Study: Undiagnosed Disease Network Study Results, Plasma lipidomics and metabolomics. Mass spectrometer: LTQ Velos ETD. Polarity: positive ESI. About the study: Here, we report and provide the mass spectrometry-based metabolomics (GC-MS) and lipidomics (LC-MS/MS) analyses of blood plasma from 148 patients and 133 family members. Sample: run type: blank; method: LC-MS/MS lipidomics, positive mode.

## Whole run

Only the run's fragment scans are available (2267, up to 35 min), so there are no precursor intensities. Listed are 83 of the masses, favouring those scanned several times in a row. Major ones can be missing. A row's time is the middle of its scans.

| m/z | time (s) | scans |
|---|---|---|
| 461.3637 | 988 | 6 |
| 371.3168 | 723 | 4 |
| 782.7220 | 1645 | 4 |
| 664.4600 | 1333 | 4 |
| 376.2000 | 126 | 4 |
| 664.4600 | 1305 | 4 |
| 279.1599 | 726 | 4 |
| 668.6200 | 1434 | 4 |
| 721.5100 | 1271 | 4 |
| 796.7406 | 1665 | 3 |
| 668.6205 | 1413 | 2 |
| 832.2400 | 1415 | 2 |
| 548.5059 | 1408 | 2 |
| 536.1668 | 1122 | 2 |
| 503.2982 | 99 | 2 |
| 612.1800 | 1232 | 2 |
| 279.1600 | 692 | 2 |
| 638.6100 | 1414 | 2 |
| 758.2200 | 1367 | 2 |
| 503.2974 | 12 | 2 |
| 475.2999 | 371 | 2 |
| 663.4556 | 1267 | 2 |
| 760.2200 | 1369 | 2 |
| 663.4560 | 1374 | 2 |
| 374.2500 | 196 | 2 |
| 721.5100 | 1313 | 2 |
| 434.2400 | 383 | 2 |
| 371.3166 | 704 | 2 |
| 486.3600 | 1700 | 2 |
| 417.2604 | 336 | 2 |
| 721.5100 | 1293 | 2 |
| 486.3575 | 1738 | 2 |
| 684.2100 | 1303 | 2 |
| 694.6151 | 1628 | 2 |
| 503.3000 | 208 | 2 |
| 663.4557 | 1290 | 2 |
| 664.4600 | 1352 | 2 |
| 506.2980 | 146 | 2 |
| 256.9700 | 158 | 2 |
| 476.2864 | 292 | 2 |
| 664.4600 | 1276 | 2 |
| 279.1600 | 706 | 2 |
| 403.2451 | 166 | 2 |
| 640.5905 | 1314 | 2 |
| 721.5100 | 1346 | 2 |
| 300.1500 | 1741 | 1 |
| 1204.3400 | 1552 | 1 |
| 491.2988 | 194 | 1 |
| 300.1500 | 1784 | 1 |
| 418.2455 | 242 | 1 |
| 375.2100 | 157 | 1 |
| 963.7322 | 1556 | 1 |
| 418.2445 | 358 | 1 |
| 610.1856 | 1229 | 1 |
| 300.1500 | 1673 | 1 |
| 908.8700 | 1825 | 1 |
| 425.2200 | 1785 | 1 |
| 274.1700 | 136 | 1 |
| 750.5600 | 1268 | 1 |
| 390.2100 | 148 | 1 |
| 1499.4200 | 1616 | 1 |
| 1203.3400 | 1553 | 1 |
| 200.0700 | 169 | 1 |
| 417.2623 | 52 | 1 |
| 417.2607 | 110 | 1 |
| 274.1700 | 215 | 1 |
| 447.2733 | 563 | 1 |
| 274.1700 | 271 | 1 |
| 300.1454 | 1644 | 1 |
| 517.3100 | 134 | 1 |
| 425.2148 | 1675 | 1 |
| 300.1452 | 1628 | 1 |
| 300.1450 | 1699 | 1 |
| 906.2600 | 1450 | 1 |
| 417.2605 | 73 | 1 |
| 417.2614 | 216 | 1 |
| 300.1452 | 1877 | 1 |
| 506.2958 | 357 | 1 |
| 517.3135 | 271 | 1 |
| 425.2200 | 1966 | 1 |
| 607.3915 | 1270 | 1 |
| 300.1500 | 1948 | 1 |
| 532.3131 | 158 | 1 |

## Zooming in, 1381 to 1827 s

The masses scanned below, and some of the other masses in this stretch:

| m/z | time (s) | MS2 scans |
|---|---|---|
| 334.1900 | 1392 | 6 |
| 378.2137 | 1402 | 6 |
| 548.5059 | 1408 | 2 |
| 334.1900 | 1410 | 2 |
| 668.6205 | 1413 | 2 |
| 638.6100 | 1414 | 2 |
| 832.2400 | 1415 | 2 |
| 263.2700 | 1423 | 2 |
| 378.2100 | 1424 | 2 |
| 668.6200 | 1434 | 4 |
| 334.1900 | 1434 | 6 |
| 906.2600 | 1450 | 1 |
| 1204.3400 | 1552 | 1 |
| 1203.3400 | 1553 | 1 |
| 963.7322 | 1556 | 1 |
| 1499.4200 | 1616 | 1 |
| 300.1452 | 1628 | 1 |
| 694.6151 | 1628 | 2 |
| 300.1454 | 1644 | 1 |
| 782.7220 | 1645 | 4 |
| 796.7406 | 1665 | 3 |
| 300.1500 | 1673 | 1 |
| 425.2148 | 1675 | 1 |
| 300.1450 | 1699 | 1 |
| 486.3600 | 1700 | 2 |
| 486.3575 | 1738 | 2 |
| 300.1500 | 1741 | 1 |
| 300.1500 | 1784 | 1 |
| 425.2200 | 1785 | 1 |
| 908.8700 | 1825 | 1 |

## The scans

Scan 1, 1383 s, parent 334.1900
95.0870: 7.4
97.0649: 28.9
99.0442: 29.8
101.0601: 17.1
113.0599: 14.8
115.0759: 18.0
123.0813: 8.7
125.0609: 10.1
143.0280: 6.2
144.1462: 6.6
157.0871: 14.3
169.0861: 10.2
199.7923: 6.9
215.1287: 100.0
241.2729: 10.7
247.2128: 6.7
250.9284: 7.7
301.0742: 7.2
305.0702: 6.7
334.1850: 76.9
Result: Low-mass fragments fit 157.0871 C8H13O3+, 125.0609 C7H9O2+, 123.0813 C8H11O+, 115.0759 C6H11O2+, 101.0601 C5H9O2+.

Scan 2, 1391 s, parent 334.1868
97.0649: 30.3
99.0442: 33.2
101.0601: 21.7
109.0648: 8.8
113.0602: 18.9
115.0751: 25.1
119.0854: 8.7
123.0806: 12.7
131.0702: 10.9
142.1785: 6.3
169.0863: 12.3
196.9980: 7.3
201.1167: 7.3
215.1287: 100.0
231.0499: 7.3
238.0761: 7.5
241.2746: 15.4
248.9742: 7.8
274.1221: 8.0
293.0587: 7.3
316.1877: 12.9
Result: Tentative composition C15H28NO7+. This spectrum alone may not be enough to confirm it. Estimated probability 0.80.
Annotated peaks:
215.1287: C11H19O4+
169.0863: C9H13O3+
131.0702: C6H11O3+
123.0806: C8H11O+
119.0854: C9H11+
115.0751: C6H11O2+
113.0602: C6H9O2+
109.0648: C7H9O+
101.0601: C5H9O2+
99.0442: C5H7O2+
97.0649: C6H9O+

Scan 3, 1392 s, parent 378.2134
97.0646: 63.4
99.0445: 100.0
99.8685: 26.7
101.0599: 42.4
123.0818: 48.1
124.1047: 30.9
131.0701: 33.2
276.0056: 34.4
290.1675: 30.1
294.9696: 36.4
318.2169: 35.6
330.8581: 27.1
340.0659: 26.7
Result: Tentative composition C17H32NO8+. This spectrum alone may not be enough to confirm it.

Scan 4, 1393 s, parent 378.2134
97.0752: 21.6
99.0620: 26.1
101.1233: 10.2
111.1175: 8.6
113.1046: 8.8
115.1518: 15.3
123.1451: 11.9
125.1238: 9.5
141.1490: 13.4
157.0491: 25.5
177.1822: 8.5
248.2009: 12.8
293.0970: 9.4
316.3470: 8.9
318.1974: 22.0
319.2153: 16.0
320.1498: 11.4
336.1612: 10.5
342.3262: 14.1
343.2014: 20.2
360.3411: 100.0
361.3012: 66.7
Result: Low-mass fragments fit 111.1175 C8H15+.

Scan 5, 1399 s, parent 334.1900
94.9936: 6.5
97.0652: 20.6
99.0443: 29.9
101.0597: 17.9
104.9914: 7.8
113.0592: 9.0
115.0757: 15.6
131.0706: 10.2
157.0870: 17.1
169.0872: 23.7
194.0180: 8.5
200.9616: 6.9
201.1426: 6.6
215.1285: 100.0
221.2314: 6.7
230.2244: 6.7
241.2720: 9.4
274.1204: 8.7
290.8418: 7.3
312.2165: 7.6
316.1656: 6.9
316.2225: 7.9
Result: Low-mass fragments fit 169.0872 C9H13O3+, 157.0870 C8H13O3+, 115.0757 C6H11O2+, 97.0652 C6H9O+.

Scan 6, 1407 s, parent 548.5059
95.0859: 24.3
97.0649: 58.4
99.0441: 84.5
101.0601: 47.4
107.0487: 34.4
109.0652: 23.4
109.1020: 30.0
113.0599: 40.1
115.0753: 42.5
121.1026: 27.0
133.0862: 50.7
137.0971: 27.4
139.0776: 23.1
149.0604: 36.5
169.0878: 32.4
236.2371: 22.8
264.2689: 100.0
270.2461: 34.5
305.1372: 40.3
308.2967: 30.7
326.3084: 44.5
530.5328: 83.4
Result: The ion is C35H66NO3+. Estimated probability 0.96. Likely class: Fatty Acyls. This scan alone may not settle the call.
Annotated peaks:
308.2967: C20H38NO+
264.2689: C18H34N+
236.2371: C16H30N+
149.0604: C9H9O2+
137.0971: C9H13O+
115.0753: C6H11O2+
113.0599: C6H9O2+
109.1020: C8H13+
109.0652: C7H9O+
107.0487: C7H7O+
101.0601: C5H9O2+
99.0441: C5H7O2+
97.0649: C6H9O+
95.0859: C7H11+

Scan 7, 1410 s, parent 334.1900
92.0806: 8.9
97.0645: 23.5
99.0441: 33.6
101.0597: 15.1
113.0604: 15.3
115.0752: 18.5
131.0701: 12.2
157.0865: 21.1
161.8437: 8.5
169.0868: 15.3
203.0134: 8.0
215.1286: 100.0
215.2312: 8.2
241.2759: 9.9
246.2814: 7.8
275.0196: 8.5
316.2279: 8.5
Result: Low-mass fragments fit 157.0865 C8H13O3+, 113.0604 C6H9O2+.

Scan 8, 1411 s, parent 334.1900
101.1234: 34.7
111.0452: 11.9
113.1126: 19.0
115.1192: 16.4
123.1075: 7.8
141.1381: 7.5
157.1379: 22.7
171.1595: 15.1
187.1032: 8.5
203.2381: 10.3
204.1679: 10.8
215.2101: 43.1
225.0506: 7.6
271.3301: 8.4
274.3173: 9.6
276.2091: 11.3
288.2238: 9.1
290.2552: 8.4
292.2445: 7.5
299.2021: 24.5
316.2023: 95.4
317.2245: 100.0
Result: Low-mass fragments fit 111.0452 C6H7O2+.

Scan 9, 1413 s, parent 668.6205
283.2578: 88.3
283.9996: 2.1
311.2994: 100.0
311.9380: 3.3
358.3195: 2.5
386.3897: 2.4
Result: Tentative composition C41H82NO5+. This scan alone may not settle the call. Some main peaks are unassigned, so the spectrum may be mixed.

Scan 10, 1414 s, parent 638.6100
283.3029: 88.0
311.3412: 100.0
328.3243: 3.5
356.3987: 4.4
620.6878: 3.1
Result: Tentative composition C40H80NO4+. Some main peaks are unassigned, so the spectrum may be mixed.

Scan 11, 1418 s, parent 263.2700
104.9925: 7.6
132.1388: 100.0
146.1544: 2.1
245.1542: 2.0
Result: Tentative composition C14H35N2O2+. Estimated probability 0.74.
Annotated peaks:
132.1388: C7H18NO+

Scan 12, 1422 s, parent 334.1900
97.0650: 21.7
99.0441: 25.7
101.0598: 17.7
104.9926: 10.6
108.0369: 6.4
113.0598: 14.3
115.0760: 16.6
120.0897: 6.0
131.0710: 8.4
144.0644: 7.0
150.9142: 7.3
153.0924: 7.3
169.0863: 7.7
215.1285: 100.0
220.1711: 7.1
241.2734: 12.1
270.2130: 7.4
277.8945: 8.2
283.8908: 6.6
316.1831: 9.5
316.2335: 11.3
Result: Low-mass fragments fit 131.0710 C6H11O3+, 115.0760 C6H11O2+.

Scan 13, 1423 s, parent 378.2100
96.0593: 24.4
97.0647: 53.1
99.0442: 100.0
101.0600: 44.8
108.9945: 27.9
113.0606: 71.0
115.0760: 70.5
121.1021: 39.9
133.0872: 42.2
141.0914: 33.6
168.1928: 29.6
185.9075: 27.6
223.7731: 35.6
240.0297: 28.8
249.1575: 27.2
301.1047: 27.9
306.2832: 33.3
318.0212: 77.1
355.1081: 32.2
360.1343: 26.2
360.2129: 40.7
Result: Low-mass fragments fit 141.0914 C8H13O2+, 121.1021 C9H13+, 115.0760 C6H11O2+, 113.0606 C6H9O2+, 101.0600 C5H9O2+.

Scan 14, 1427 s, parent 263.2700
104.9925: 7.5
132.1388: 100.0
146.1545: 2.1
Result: Tentative composition C14H35N2O2+. Estimated probability 0.74.
Annotated peaks:
132.1388: C7H18NO+

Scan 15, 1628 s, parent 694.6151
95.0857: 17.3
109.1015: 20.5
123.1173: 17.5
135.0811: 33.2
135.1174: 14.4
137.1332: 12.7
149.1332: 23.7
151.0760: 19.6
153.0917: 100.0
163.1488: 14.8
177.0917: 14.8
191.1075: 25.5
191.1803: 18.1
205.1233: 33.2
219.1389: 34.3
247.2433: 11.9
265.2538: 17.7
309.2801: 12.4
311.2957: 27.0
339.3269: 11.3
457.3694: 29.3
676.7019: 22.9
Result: C46H80NO3+; most likely C46H76O3 as [M+NH4]+. No structure assigned. Estimated probability 0.92. Likely class: Prenol lipids.
Annotated peaks:
457.3694: C30H49O3+
339.3269: C22H43O2+
311.2957: C20H39O2+
309.2801: C20H37O2+
265.2538: C18H33O+
247.2433: C18H31+
219.1389: C14H19O2+
205.1233: C13H17O2+
191.1803: C14H23+
191.1075: C12H15O2+
177.0917: C11H13O2+
163.1488: C12H19+
153.0917: C9H13O2+
151.0760: C9H11O2+
149.1332: C11H17+
137.1332: C10H17+
135.1174: C10H15+
135.0811: C9H11O+
123.1173: C9H15+
109.1015: C8H13+
95.0857: C7H11+
Chance of each structure for C46H76O3 [M+NH4]+:
CCCCCCCCCCCCCCCCCC(=O)Oc1cc2c(c(C)c1C)OC(C)(CCC=C(C)CCC=C(C)CCC=C(C)C)CC2 (in silico) 0.11
none of these 0.89

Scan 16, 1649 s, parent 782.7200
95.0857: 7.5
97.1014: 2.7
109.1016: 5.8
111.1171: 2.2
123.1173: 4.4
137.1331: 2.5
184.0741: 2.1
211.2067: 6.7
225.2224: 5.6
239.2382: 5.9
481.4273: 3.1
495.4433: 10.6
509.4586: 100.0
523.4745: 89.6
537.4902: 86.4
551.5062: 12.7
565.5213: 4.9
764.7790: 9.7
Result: Tentative composition C48H96NO6+.
Annotated peaks:
565.5213: C36H69O4+
551.5062: C35H67O4+
537.4902: C34H65O4+
523.4745: C33H63O4+
509.4586: C32H61O4+
495.4433: C31H59O4+
239.2382: C16H31O+
225.2224: C15H29O+
211.2067: C14H27O+
123.1173: C9H15+
109.1016: C8H13+
95.0857: C7H11+

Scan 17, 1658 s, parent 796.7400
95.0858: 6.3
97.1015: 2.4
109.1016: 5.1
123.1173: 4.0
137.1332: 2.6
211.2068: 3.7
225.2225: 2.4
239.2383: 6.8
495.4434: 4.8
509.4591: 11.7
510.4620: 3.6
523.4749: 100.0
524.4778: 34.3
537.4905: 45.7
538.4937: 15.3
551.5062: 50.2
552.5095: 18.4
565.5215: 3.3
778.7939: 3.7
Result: [M+NH4]+ of TG 46:0, C49H94O6 (rule-based lipid annotation).
Annotated peaks:
551.5062: C35H67O4+
537.4905: C34H65O4+
523.4749: C33H63O4+
509.4591: C32H61O4+
495.4434: C31H59O4+
239.2383: C16H31O+
123.1173: C9H15+
109.1016: C8H13+
95.0858: C7H11+

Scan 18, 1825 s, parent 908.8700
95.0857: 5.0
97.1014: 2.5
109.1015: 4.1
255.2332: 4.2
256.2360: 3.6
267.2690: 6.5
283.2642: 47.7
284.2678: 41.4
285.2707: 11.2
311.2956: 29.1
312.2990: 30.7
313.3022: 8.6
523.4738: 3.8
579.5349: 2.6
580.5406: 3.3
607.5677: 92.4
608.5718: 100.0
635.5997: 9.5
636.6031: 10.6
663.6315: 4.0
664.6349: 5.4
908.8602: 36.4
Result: Level 3: TG 54:0 | C57H110O6 | [M+NH4]+. Only the total of carbons and double bonds is known.
Annotated peaks:
908.8602: C57H114NO6+ precursor
663.6315: C43H83O4+
635.5997: C41H79O4+
607.5677: C39H75O4+
311.2956: C20H39O2+
283.2642: C18H35O2+
267.2690: C18H35O+
255.2332: C16H31O2+
109.1015: C8H13+
95.0857: C7H11+

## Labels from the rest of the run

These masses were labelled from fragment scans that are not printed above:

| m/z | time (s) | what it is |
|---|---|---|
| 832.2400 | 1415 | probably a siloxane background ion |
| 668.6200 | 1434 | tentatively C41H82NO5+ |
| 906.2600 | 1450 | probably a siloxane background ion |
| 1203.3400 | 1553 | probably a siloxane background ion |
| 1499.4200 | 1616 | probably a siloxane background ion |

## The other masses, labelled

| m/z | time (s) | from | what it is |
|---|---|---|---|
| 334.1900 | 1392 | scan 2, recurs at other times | tentatively C15H28NO7+ (perhaps background, or a peak's tail) |
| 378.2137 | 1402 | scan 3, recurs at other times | tentatively C17H32NO8+ (perhaps background, or a peak's tail) |
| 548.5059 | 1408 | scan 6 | probably C35H66NO3+ |
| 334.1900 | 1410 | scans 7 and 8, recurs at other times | not assigned (perhaps background, or a peak's tail) |
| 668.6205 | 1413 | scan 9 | tentatively C41H82NO5+ (the spectrum may be mixed) |
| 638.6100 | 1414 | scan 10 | tentatively C40H80NO4+ (the spectrum may be mixed) |
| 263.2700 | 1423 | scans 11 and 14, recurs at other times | tentatively C14H35N2O2+ (perhaps background, or a peak's tail) |
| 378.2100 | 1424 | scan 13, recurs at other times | not assigned (perhaps background, or a peak's tail) |
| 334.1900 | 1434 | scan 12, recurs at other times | not assigned (perhaps background, or a peak's tail) |
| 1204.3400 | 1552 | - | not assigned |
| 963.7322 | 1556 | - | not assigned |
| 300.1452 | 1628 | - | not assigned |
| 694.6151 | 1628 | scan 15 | probably C46H76O3 [M+NH4]+ |
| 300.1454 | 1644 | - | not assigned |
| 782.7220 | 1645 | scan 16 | tentatively C48H96NO6+ |
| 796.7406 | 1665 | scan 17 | TG 46:0, C49H94O6 [M+NH4]+ |
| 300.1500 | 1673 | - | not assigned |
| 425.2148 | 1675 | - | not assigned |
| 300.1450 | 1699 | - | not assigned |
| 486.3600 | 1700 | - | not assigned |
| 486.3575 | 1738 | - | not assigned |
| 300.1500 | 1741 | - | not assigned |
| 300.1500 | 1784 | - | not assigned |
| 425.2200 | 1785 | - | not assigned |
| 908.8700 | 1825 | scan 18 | TG 54:0, C57H110O6 [M+NH4]+ |